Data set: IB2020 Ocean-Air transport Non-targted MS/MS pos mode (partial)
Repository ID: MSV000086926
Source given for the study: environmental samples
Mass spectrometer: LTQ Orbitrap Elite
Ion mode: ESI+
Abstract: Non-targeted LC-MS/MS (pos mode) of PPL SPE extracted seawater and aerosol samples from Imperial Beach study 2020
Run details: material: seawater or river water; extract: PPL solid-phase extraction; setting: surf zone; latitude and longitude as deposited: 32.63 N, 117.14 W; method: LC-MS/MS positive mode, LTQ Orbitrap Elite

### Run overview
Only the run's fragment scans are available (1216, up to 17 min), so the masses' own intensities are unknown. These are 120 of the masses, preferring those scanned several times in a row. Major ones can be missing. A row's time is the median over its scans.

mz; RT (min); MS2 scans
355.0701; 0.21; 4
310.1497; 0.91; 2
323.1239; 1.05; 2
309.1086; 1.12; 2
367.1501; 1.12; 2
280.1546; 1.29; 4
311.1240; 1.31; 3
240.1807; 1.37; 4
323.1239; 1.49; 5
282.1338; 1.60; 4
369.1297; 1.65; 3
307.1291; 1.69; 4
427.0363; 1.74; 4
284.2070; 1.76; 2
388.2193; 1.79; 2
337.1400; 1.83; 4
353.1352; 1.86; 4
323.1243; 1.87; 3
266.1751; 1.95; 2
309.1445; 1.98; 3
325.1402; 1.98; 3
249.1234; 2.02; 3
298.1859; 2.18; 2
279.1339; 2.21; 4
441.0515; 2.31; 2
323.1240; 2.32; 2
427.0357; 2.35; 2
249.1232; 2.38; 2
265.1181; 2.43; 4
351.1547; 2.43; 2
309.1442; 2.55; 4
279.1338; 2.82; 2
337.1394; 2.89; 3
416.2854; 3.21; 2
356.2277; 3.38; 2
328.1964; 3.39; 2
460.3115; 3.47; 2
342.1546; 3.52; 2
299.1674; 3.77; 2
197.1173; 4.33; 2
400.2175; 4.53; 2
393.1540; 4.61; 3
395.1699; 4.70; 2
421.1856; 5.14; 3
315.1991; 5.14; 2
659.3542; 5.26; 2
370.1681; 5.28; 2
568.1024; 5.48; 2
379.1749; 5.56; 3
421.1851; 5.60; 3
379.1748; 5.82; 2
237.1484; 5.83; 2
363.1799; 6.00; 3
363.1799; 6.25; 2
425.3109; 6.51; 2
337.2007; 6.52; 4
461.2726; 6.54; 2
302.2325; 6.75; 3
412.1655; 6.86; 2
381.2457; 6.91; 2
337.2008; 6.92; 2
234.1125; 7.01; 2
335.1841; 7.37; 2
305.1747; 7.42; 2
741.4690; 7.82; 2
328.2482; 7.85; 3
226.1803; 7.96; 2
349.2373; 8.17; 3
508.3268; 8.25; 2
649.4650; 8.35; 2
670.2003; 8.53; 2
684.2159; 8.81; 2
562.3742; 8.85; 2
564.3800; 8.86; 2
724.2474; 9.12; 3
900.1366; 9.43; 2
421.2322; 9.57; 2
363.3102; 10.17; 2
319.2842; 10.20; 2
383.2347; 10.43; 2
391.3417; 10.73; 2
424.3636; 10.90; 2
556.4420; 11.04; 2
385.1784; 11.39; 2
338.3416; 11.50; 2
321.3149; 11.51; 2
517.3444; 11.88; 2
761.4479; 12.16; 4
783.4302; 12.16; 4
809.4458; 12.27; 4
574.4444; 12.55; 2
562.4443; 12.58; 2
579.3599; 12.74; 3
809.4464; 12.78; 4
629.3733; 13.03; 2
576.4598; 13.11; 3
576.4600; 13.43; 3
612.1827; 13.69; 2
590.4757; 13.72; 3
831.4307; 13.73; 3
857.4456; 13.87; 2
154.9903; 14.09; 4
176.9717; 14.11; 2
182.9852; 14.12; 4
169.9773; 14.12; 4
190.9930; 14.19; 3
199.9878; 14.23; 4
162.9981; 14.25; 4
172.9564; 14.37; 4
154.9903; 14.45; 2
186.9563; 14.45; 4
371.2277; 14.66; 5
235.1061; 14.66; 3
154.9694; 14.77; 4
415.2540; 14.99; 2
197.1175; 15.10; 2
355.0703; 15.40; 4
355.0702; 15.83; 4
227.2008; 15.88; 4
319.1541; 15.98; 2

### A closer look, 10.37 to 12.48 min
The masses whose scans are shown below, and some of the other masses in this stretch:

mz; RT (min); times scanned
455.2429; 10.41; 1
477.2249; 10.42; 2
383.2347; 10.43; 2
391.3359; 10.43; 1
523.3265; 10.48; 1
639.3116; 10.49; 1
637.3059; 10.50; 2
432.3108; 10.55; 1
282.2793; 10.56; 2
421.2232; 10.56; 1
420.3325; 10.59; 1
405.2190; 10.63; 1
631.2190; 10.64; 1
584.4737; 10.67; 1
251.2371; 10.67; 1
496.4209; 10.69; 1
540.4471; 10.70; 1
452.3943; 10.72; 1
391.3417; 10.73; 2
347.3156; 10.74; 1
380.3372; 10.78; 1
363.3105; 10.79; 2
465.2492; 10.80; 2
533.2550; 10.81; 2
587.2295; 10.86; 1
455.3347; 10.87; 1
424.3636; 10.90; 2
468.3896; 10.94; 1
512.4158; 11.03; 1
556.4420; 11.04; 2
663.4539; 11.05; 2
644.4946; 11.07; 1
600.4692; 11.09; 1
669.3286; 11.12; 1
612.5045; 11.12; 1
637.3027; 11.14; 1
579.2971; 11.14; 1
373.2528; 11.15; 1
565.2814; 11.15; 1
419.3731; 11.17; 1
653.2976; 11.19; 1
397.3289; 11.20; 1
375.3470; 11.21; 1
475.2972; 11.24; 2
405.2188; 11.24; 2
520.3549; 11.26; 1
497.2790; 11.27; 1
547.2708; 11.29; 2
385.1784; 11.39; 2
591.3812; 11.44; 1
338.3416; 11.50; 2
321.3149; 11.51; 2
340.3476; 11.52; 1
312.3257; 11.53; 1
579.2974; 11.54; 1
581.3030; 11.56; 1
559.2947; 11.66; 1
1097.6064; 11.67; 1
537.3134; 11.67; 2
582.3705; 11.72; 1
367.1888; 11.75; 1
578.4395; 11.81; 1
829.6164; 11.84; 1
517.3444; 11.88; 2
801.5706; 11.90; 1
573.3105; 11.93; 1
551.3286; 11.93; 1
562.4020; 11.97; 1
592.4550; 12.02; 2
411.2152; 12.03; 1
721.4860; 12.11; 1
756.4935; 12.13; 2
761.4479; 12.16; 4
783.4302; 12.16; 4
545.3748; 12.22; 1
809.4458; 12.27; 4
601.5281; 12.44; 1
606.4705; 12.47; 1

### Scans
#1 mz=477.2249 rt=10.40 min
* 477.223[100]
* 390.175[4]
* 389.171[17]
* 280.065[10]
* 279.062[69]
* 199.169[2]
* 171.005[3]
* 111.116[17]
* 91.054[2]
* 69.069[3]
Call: [M+Na]+ of C27H34O6; a weak lead is CC(C)C(=O)OCC(C)(C)C(OC(=O)c1ccccc1C(=O)OCc1ccccc1)C(C)C or something close to it. Class: Benzene and substituted derivatives.
Peak assignments:
  477.223 precursor
  389.171 C23H26NaO4+ (loss of C4H8O2)
  279.062 C15H12NaO4+
  111.116 C8H15+
  69.069 C5H9+

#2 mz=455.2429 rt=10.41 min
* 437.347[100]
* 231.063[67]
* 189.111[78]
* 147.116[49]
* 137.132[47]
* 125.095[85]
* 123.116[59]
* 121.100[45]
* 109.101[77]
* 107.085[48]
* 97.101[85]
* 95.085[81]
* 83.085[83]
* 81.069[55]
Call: Appears at about the same time as scan 1, and the two masses fit one molecule, C27H34O6, as [M+Na]+ there and [M+H]+ here. So this ion is probably C27H35O6+.
Peak assignments:
  189.111 C9H17O4+
  147.116 C11H15+
  137.132 C10H17+
  125.095 C8H13O+
  123.116 C9H15+
  121.100 C9H13+
  109.101 C8H13+
  107.085 C8H11+
  97.101 C7H13+
  95.085 C7H11+
  83.085 C6H11+
  81.069 C6H9+

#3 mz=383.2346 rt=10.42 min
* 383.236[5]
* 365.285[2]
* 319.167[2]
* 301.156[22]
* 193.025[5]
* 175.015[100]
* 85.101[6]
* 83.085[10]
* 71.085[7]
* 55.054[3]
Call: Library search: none. Formula candidates: C21H36O4P+, score 0.41. Small ions: 85.101 C6H13+, 83.085 C6H11+, 71.085 C5H11+.

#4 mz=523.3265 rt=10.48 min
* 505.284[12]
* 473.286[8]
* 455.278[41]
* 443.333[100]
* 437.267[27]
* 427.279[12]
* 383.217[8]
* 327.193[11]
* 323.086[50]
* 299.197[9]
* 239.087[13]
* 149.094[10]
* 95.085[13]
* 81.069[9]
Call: Ion formula probably C29H47O8+.

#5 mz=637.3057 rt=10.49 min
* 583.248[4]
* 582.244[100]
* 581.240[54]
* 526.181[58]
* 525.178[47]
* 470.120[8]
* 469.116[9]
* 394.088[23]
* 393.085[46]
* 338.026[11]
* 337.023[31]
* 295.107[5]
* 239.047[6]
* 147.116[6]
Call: Ion formula probably C33H51O8P2+.

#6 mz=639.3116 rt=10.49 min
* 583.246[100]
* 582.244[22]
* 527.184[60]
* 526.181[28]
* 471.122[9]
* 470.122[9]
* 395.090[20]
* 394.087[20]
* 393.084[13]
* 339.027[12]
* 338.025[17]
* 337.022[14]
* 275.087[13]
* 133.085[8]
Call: Ion formula probably C33H51O8P2+. What was isolated is the M+2 isotope of that ion.

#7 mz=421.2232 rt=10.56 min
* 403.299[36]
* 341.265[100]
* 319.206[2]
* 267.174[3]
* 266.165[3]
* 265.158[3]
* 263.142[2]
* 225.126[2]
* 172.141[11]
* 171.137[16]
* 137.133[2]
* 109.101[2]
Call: [M+Na]+ of C18H38O7S; a weak lead is 2-[2-(2-dodecoxyethoxy)ethoxy]ethyl hydrogen sulfate, CCCCCCCCCCCCOCCOCCOCCOS(=O)(=O)O or something close to it. This scan alone may not settle the call.
Peak assignments:
  341.265 C18H38NaO4+ (loss of SO3)
  171.137 C10H19O2+

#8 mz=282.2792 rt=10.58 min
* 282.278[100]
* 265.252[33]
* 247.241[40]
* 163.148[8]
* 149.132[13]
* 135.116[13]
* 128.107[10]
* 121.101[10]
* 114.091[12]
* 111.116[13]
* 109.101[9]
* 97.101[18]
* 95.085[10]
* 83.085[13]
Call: Tentatively the lipid FA 18:1 amide (C18H35NO, [M+H]+).
Peak assignments:
  282.278 precursor
  265.252 C18H33O+ (loss of NH3)
  247.241 C18H31+ (loss of H2O + NH3)
  149.132 C11H17+
  135.116 C10H15+
  128.107 C7H14NO+
  121.101 C9H13+
  114.091 C6H12NO+
  111.116 C8H15+
  109.101 C8H13+
  97.101 C7H13+
  95.085 C7H11+
  83.085 C6H11+

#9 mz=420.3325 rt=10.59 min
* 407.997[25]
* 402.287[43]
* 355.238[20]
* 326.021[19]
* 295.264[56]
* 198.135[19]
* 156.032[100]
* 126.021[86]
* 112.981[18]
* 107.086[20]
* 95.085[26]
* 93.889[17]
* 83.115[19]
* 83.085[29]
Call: Ion formula probably C22H46NO6+. This scan alone may not settle the call.

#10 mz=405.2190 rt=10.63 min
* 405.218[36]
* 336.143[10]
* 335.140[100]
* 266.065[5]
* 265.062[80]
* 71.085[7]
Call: Ion C23H34O4P+, likely [M+H]+ of C23H33O4P; structure open. Class: Organic phosphoric acids and derivatives.
Chance of each structure for C23H33O4P [M+H]+:
  CCC(C)(C)c1ccc(OP(=O)(OC)Oc2ccc(C(C)(C)CC)cc2)cc1 (in silico), p=0.17
  not listed, p=0.83
Peak assignments:
  405.218 precursor
  335.140 C18H24O4P+ (loss of C5H10)
  265.062 C13H14O4P+
  71.085 C5H11+

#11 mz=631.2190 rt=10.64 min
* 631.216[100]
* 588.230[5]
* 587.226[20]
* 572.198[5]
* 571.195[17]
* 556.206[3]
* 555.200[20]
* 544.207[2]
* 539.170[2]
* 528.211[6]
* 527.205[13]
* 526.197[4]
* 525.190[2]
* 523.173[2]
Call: Ion C36H31N4O7+, likely [M+H]+ of C36H30N4O7; structure open.
Chance of each structure for C36H30N4O7 [M+H]+:
  C=CC1=C(C(=O)OC)c2cc3[nH]c(cc4nc(c5c6[nH]c(cc1n2)c(C)c6C(=O)C5C(=O)OC)C(C=CC(=O)O)=C4C)c(C)c3C=C, p=0.22
  not listed, p=0.78
Peak assignments:
  631.216 precursor
  587.226 C35H31N4O5+ (loss of CO2)
  571.195 C34H27N4O5+ (loss of C2H4O2)
  555.200 C34H27N4O4+ (loss of C2H4O3)
  539.170 C33H23N4O4+ (loss of C3H8O3)

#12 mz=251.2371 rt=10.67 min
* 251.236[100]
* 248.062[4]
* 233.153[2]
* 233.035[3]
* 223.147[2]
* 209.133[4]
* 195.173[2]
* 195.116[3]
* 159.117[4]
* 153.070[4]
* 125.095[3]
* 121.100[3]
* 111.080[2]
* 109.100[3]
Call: The ion is C17H31O+. This scan alone may not settle the call.

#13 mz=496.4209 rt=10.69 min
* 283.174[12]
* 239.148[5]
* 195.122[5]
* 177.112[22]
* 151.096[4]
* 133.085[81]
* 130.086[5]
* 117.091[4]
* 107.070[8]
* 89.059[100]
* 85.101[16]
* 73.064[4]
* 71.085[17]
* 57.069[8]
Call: [M+NH4]+ of C26H54O7; a weak lead is 3,6,9,12,15,18-Hexaoxadotriacontan-1-ol, CCCCCCCCCCCCCCOCCOCCOCCOCCOCCOCCO or something close to it. Class: Organooxygen compounds.
Chance of each structure for C26H54O7 [M+NH4]+:
  3,6,9,12,15,18-Hexaoxadotriacontan-1-ol, CCCCCCCCCCCCCCOCCOCCOCCOCCOCCOCCO, p=0.35
  not listed, p=0.65
Peak assignments:
  283.174 C12H27O7+
  239.148 C10H23O6+
  195.122 C8H19O5+
  151.096 C6H15O4+
  107.070 C4H11O3+
  85.101 C6H13+
  71.085 C5H11+
  57.069 C4H9+

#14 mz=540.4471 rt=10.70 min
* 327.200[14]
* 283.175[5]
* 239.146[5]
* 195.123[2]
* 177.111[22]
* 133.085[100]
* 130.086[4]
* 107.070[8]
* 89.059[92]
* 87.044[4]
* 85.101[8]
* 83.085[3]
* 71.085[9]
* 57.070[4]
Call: [M+NH4]+ of C28H58O8; a weak lead is CCCCCCCCCCCCCCOCCOCCOCCOCCOCCOCCOCCO or something close to it. Class: Organooxygen compounds.
Peak assignments:
  327.200 C14H31O8+
  283.175 C12H27O7+
  107.070 C4H11O3+
  85.101 C6H13+
  71.085 C5H11+

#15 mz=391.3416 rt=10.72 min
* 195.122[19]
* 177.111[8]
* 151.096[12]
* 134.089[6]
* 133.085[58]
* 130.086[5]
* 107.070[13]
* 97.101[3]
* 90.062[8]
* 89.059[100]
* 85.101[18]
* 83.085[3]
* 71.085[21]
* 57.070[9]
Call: [M+H]+ of C22H46O5; a weak lead is 2-[2-[2-(2-tetradecoxyethoxy)ethoxy]ethoxy]ethanol, CCCCCCCCCCCCCCOCCOCCOCCOCCO or something close to it. Class: Organooxygen compounds.
Peak assignments:
  195.122 C8H19O5+
  151.096 C6H15O4+
  107.070 C4H11O3+
  85.101 C6H13+
  71.085 C5H11+
  57.070 C4H9+

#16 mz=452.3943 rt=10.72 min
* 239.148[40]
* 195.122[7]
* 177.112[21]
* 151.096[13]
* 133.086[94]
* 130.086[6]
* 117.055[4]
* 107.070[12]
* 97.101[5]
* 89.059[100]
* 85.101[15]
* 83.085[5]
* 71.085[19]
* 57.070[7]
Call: [M+NH4]+ of C24H50O6; probably CCCCCCCCCCCCCCOCCOCCOCCOCCOCCO or a near isomer. Class: Organooxygen compounds.
Peak assignments:
  239.148 C10H23O6+
  195.122 C8H19O5+
  151.096 C6H15O4+
  117.055 C5H9O3+
  107.070 C4H11O3+
  97.101 C7H13+
  85.101 C6H13+
  83.085 C6H11+
  71.085 C5H11+
  57.070 C4H9+

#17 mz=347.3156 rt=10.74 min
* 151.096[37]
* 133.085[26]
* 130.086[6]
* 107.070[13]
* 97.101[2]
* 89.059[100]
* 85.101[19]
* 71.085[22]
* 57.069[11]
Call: [M+H]+ of C20H42O4; probably 2-[2-(2-tetradecoxyethoxy)ethoxy]ethanol, CCCCCCCCCCCCCCOCCOCCOCCO or a near isomer.
Peak assignments:
  151.096 C6H15O4+
  107.070 C4H11O3+
  85.101 C6H13+
  71.085 C5H11+
  57.069 C4H9+

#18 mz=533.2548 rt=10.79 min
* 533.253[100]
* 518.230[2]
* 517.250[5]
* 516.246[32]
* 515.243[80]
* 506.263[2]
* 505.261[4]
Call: Ion formula probably C33H33N4O3+.
Peak assignments:
  533.253 precursor
  515.243 C33H31N4O2+ (loss of H2O)

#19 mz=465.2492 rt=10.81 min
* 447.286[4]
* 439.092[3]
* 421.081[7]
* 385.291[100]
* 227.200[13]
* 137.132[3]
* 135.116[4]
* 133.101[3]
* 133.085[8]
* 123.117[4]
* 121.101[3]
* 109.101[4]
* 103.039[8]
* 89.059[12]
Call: Ion formula probably C20H42NaO8S+.
Peak assignments:
  385.291 C20H42NaO5+ (loss of SO3)
  227.200 C14H27O2+
  135.116 C10H15+
  133.085 C6H13O3+
  109.101 C8H13+
  103.039 C4H7O3+
  89.059 C4H9O2+

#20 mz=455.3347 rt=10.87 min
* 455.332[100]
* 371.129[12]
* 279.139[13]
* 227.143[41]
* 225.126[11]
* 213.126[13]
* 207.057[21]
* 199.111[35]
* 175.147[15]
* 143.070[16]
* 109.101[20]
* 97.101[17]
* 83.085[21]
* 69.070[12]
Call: Ion formula probably C24H48NaO6+. Another ion of the same compound would help confirm this.
Peak assignments:
  455.332 precursor
  175.147 C13H19+
  143.070 C7H11O3+
  109.101 C8H13+
  97.101 C7H13+
  83.085 C6H11+
  69.070 C5H9+

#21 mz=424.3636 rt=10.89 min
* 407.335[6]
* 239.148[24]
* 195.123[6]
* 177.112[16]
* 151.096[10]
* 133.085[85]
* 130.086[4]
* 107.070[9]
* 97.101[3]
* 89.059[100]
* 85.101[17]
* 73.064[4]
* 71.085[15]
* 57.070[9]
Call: [M+NH4]+ of C22H46O6; probably Laureth-5, CCCCCCCCCCCCOCCOCCOCCOCCOCCO or a near isomer. Class: Organooxygen compounds.
Peak assignments:
  407.335 C22H47O6+ (loss of NH3)
  239.148 C10H23O6+
  195.123 C8H19O5+
  151.096 C6H15O4+
  107.070 C4H11O3+
  85.101 C6H13+
  73.064 C4H9O+
  71.085 C5H11+
  57.070 C4H9+

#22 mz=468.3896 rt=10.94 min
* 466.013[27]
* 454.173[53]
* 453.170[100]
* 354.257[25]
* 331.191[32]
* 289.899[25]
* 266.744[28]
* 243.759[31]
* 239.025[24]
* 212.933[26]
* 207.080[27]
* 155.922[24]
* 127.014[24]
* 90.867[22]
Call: The ion is C24H54NO7+. This scan alone may not settle the call.

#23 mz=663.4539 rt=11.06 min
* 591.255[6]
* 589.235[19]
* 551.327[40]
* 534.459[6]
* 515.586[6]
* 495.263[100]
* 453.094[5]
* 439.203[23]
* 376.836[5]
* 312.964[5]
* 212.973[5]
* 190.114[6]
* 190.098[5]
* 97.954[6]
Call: Tentatively Tris(2,4-di-tert-butylphenyl)phosphate, CC(C)(C)c1ccc(OP(=O)(Oc2ccc(C(C)(C)C)cc2C(C)(C)C)Oc2ccc(C(C)(C)C)cc2C(C)(C)C)c(C(C)(C)C)c1 (C42H63O4P, [M+H]+). This scan alone may not settle the call.
Chance of each structure for C42H63O4P [M+H]+:
  Tris(2,4-di-tert-butylphenyl)phosphate, CC(C)(C)c1ccc(OP(=O)(Oc2ccc(C(C)(C)C)cc2C(C)(C)C)Oc2ccc(C(C)(C)C)cc2C(C)(C)C)c(C(C)(C)C)c1, p=0.53
  not listed, p=0.47
Peak assignments:
  551.327 C34H48O4P+
  495.263 C30H40O4P+

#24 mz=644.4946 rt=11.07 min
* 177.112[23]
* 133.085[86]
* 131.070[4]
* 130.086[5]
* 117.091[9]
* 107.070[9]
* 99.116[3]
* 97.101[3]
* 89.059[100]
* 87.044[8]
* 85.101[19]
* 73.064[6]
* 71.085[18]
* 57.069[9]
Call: [M+NH4]+ of C32H66O11; a weak lead is CCCCCCCCCCCCOCCOCCOCCOCCOCCOCCOCCOCCOCCOCCO or something close to it. Class: Organooxygen compounds.
Peak assignments:
  177.112 C8H17O4+
  133.085 C6H13O3+
  117.091 C6H13O2+
  107.070 C4H11O3+
  89.059 C4H9O2+
  87.044 C4H7O2+
  85.101 C6H13+
  73.064 C4H9O+
  71.085 C5H11+
  57.069 C4H9+

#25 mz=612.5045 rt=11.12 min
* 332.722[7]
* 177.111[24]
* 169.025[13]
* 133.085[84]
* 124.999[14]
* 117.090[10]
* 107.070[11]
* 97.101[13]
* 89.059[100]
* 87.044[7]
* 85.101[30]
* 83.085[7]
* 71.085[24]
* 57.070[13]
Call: [M+NH4]+ of C32H66O9; a weak lead is CCCCCCCCCCCCCCCCOCCOCCOCCOCCOCCOCCOCCOCCO or something close to it.
Peak assignments:
  117.090 C6H13O2+
  107.070 C4H11O3+
  97.101 C7H13+
  87.044 C4H7O2+
  85.101 C6H13+
  83.085 C6H11+
  71.085 C5H11+
  57.070 C4H9+

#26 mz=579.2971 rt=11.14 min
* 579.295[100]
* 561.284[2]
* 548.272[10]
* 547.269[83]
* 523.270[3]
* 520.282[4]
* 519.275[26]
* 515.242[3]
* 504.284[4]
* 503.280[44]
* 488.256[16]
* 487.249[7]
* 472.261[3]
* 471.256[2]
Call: Ion formula probably C35H39N4O4+. Class: Tetrapyrroles and derivatives.
Chance of each structure for C35H38N4O4 [M+H]+:
  C=Cc1c2[nH]c(c1C)C=C1NC(=C3c4[nH]c(c(C)c4C(=O)C3C(=O)OC)C=c3[nH]c(c(C)c3CC)=C2)C(CCC=O)C1C, p=0.19
  C=Cc1c2[nH]c(c1C)C=C1NC(=C3c4[nH]c(c(C)c4C(=O)C3C(=O)OC)C=c3[nH]c(c(C=O)c3CC)=C2)C(CCC)C1C, p=0.13
  C=Cc1c(C)c2cc3nc(cc4nc(cc5[nH]c(cc1[nH]2)c(C)c5CC)C(C)=C4CCC(=O)OC)C(CCC(=O)O)=C3C, p=0.05
  CCc1c(C)c2cc3[nH]c(cc4nc(c5c6nc(cc1[nH]2)C(C)=C6CC5)C(CCC(=O)OC)C4C)c(C)c3C=CC(=O)O, p=0.03
  not listed, p=0.60
Peak assignments:
  579.295 precursor
  547.269 C34H35N4O3+ (loss of CH4O)
  503.280 C33H35N4O+ (loss of C2H4O3)
  488.256 C34H34NO2+ (loss of CH5N3O2)

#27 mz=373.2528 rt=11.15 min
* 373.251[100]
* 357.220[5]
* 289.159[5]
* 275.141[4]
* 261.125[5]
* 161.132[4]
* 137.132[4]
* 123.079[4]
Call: The ion is C27H33O+. This scan alone may not settle the call.
Peak assignments:
  373.251 precursor
  357.220 C26H29O+ (loss of CH4)
  275.141 C20H19O+ (loss of C7H14)
  161.132 C12H17+
  137.132 C10H17+
  123.079 C8H11O+

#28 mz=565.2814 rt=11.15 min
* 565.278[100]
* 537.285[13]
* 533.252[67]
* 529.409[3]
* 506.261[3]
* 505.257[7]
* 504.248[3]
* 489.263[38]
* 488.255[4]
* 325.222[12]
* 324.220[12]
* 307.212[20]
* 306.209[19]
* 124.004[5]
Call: Ion C34H37N4O4+, likely [M+H]+ of C34H36N4O4; structure open. Class: Tetrapyrroles and derivatives.
Chance of each structure for C34H36N4O4 [M+H]+:
  C=Cc1c2[nH]c(c1C)C=C1NC(=C3c4[nH]c(c(C)c4C(=O)C3C(=O)OC)C=c3[nH]c(c(C=O)c3CC)=C2)C(CC)C1C, p=0.27
  C=Cc1c2[nH]c(c1C)C=C1NC(=C3c4[nH]c(c(C)c4C(=O)C3C(=O)OC)C=c3[nH]c(c(C)c3C)=C2)C(CCC=O)C1C, p=0.04
  C=Cc1c(C)c2cc3nc(c4c5nc(cc6[nH]c(cc1[nH]2)c(C)c6CC)C(C)=C5COC4=O)C(CCC(=O)OC)C3C, p=0.03
  not listed, p=0.66
Peak assignments:
  565.278 precursor
  537.285 C33H37N4O3+ (loss of CO)
  533.252 C33H33N4O3+ (loss of CH4O)
  505.257 C32H33N4O2+ (loss of C2H4O2)
  489.263 C32H33N4O+ (loss of C2H4O3)
  307.212 C16H27N4O2+
  306.209 C21H26N2+•

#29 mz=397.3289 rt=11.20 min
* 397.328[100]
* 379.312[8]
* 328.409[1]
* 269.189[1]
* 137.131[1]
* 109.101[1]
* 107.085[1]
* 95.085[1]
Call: The ion is C22H46NaO4+. Another ion of the same compound would help confirm this.

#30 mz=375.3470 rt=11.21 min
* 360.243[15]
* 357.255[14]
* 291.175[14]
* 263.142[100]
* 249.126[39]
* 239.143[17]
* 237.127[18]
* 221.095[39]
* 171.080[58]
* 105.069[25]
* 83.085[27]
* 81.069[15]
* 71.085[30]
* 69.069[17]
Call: Ion formula probably C22H47O4+.

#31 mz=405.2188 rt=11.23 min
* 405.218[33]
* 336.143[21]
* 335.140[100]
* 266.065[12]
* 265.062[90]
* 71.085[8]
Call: Ion C23H34O4P+, likely [M+H]+ of C23H33O4P; structure open.
Chance of each structure for C23H33O4P [M+H]+:
  CCC(C)(C)c1ccc(OP(=O)(OC)Oc2ccc(C(C)(C)CC)cc2)cc1 (in silico), p=0.17
  not listed, p=0.83
Peak assignments:
  405.218 precursor
  335.140 C18H24O4P+ (loss of C5H10)
  265.062 C13H14O4P+
  71.085 C5H11+

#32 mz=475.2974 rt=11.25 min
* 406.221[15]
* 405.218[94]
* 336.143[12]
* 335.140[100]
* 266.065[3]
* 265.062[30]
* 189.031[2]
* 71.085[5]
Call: Ion formula probably C28H44O4P+. Class: Organic phosphoric acids and derivatives.
Peak assignments:
  405.218 C23H34O4P+ (loss of C5H10)
  335.140 C18H24O4P+
  265.062 C13H14O4P+
  71.085 C5H11+

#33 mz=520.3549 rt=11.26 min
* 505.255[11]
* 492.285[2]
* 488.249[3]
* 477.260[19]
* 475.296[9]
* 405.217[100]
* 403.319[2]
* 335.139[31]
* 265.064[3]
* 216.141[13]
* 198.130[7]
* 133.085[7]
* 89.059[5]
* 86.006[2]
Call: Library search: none. No formula scored well. Small ions: 133.085 C6H13O3+, 89.059 C4H9O2+.

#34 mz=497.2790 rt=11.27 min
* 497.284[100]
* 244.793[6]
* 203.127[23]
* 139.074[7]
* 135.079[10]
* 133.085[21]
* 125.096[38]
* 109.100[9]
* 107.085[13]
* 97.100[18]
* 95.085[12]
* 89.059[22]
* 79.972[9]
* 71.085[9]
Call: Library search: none. No formula scored well. Small ions: 133.085 C6H13O3+, 125.096 C8H13O+, 107.085 C8H11+, 97.100 C7H13+, 89.059 C4H9O2+, 71.085 C5H11+.

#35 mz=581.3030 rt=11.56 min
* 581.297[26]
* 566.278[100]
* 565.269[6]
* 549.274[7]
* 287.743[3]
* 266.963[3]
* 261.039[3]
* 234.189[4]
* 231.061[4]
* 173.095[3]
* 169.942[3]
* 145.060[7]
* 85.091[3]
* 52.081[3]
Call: Ion formula probably C35H39N4O4+. What was isolated is the M+2 isotope of that ion.

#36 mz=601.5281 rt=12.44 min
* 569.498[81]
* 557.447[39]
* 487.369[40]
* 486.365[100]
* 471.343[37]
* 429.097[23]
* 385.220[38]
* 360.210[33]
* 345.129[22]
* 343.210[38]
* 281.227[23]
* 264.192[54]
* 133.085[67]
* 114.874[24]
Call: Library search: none. No formula scored well. Small ions: 133.085 C6H13O3+.

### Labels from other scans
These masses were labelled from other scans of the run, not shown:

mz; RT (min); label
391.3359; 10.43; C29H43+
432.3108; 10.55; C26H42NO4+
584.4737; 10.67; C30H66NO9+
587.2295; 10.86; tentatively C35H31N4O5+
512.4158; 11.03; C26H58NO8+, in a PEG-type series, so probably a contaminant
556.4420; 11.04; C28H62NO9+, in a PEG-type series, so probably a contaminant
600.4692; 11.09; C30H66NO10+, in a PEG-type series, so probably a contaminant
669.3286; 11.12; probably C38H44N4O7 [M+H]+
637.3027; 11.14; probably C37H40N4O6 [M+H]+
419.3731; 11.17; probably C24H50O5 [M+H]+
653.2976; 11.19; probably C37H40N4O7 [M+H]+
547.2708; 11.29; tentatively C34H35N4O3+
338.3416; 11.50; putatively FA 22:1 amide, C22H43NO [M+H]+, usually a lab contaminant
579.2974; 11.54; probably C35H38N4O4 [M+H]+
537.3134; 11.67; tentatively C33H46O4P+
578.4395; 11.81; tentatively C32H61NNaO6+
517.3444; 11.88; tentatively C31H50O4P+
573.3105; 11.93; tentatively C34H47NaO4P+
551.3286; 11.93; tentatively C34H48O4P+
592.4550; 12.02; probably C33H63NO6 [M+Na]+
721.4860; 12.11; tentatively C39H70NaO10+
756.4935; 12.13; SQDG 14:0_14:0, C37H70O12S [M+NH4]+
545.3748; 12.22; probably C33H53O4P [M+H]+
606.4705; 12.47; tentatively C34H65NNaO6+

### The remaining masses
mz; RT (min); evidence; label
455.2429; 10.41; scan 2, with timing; probably [M+H]+ of the molecule that gives 477.2249 (C27H34O6), usually a lab contaminant
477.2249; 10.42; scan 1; tentatively CC(C)C(=O)OCC(C)(C)C(OC(=O)c1ccccc1C(=O)OCc1ccccc1)C(C)C or an isomer, C27H34O6 [M+Na]+, usually a lab contaminant
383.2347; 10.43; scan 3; no label
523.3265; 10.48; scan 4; tentatively C29H47O8+
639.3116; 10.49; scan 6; perhaps an isotope peak of C33H51O8P2+
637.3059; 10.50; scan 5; tentatively C33H51O8P2+
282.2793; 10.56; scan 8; tentatively FA 18:1 amide, C18H35NO [M+H]+, usually a lab contaminant
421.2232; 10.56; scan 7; tentatively 2-[2-(2-dodecoxyethoxy)ethoxy]ethyl hydrogen sulfate or an isomer, C18H38O7S [M+Na]+, usually a lab contaminant
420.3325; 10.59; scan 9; tentatively C22H46NO6+
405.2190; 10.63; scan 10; probably C23H33O4P [M+H]+
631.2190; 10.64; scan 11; probably C36H30N4O7 [M+H]+
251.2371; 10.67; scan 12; probably C17H31O+
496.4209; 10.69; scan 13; tentatively 3,6,9,12,15,18-Hexaoxadotriacontan-1-ol or an isomer, C26H54O7 [M+NH4]+, usually a lab contaminant
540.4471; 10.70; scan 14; tentatively CCCCCCCCCCCCCCOCCOCCOCCOCCOCCOCCOCCO or an isomer, C28H58O8 [M+NH4]+, usually a lab contaminant
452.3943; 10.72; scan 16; likely CCCCCCCCCCCCCCOCCOCCOCCOCCOCCO or an isomer, C24H50O6 [M+NH4]+, usually a lab contaminant
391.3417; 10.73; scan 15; tentatively 2-[2-[2-(2-tetradecoxyethoxy)ethoxy]ethoxy]ethanol or an isomer, C22H46O5 [M+H]+, usually a lab contaminant
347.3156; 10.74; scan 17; likely 2-[2-(2-tetradecoxyethoxy)ethoxy]ethanol or an isomer, C20H42O4 [M+H]+, usually a lab contaminant
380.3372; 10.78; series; likely a PEG-type polymer or detergent, in a series 44.026 Da apart in neutral mass
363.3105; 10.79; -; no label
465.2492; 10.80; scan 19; tentatively C20H42NaO8S+
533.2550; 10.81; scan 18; tentatively C33H33N4O3+
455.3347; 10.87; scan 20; tentatively C24H48NaO6+
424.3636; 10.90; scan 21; likely Laureth-5 or an isomer, C22H46O6 [M+NH4]+, usually a lab contaminant
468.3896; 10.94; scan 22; probably C24H54NO7+, in a PEG-type series, so probably a contaminant
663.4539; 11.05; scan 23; tentatively Tris(2,4-di-tert-butylphenyl)phosphate, C42H63O4P [M+H]+, usually a lab contaminant
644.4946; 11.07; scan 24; tentatively CCCCCCCCCCCCOCCOCCOCCOCCOCCOCCOCCOCCOCCOCCO or an isomer, C32H66O11 [M+NH4]+, usually a lab contaminant
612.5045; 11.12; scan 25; tentatively CCCCCCCCCCCCCCCCOCCOCCOCCOCCOCCOCCOCCOCCO or an isomer, C32H66O9 [M+NH4]+, usually a lab contaminant
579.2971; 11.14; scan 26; tentatively C35H39N4O4+
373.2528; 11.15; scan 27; probably C27H33O+
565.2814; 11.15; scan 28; probably C34H36N4O4 [M+H]+
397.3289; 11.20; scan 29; probably C22H46NaO4+
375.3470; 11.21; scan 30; tentatively C22H47O4+
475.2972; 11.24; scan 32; tentatively C28H44O4P+
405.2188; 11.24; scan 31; probably C23H33O4P [M+H]+
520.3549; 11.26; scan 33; no label
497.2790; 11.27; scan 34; no label
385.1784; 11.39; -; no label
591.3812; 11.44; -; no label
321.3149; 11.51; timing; probably [M+H-NH3]+ of the molecule that gives 338.3416 (putatively FA 22:1 amide), usually a lab contaminant
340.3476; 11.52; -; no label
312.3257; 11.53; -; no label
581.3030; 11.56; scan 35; perhaps an isotope peak of C35H39N4O4+
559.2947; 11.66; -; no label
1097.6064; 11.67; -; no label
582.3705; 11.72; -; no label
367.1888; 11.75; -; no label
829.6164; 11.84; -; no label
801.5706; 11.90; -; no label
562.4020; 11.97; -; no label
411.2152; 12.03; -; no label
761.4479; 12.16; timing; probably [M+Na]+ of the molecule that gives 756.4935 (SQDG 14:0_14:0)
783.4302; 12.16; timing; probably [M+2Na-H]+ of the molecule that gives 756.4935 (SQDG 14:0_14:0)
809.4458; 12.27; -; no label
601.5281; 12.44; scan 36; no label

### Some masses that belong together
- At 10.42 min, 2 masses probably come from one molecule, tentatively CC(C)C(=O)OCC(C)(C)C(OC(=O)c1ccccc1C(=O)OCc1ccccc1)C(C)C or an isomer (C27H34O6), usually a lab contaminant: 477.2249 [M+Na]+ and 455.2429 [M+H]+.
- At 11.50 min, 2 masses probably come from one molecule, putatively FA 22:1 amide (C22H43NO), usually a lab contaminant: 338.3416 [M+H]+ and 321.3149 [M+H-NH3]+.
- At 12.13 min, 3 masses probably come from one molecule, SQDG 14:0_14:0 (C37H70O12S): 756.4935 [M+NH4]+, 761.4479 [M+Na]+ and 783.4302 [M+2Na-H]+.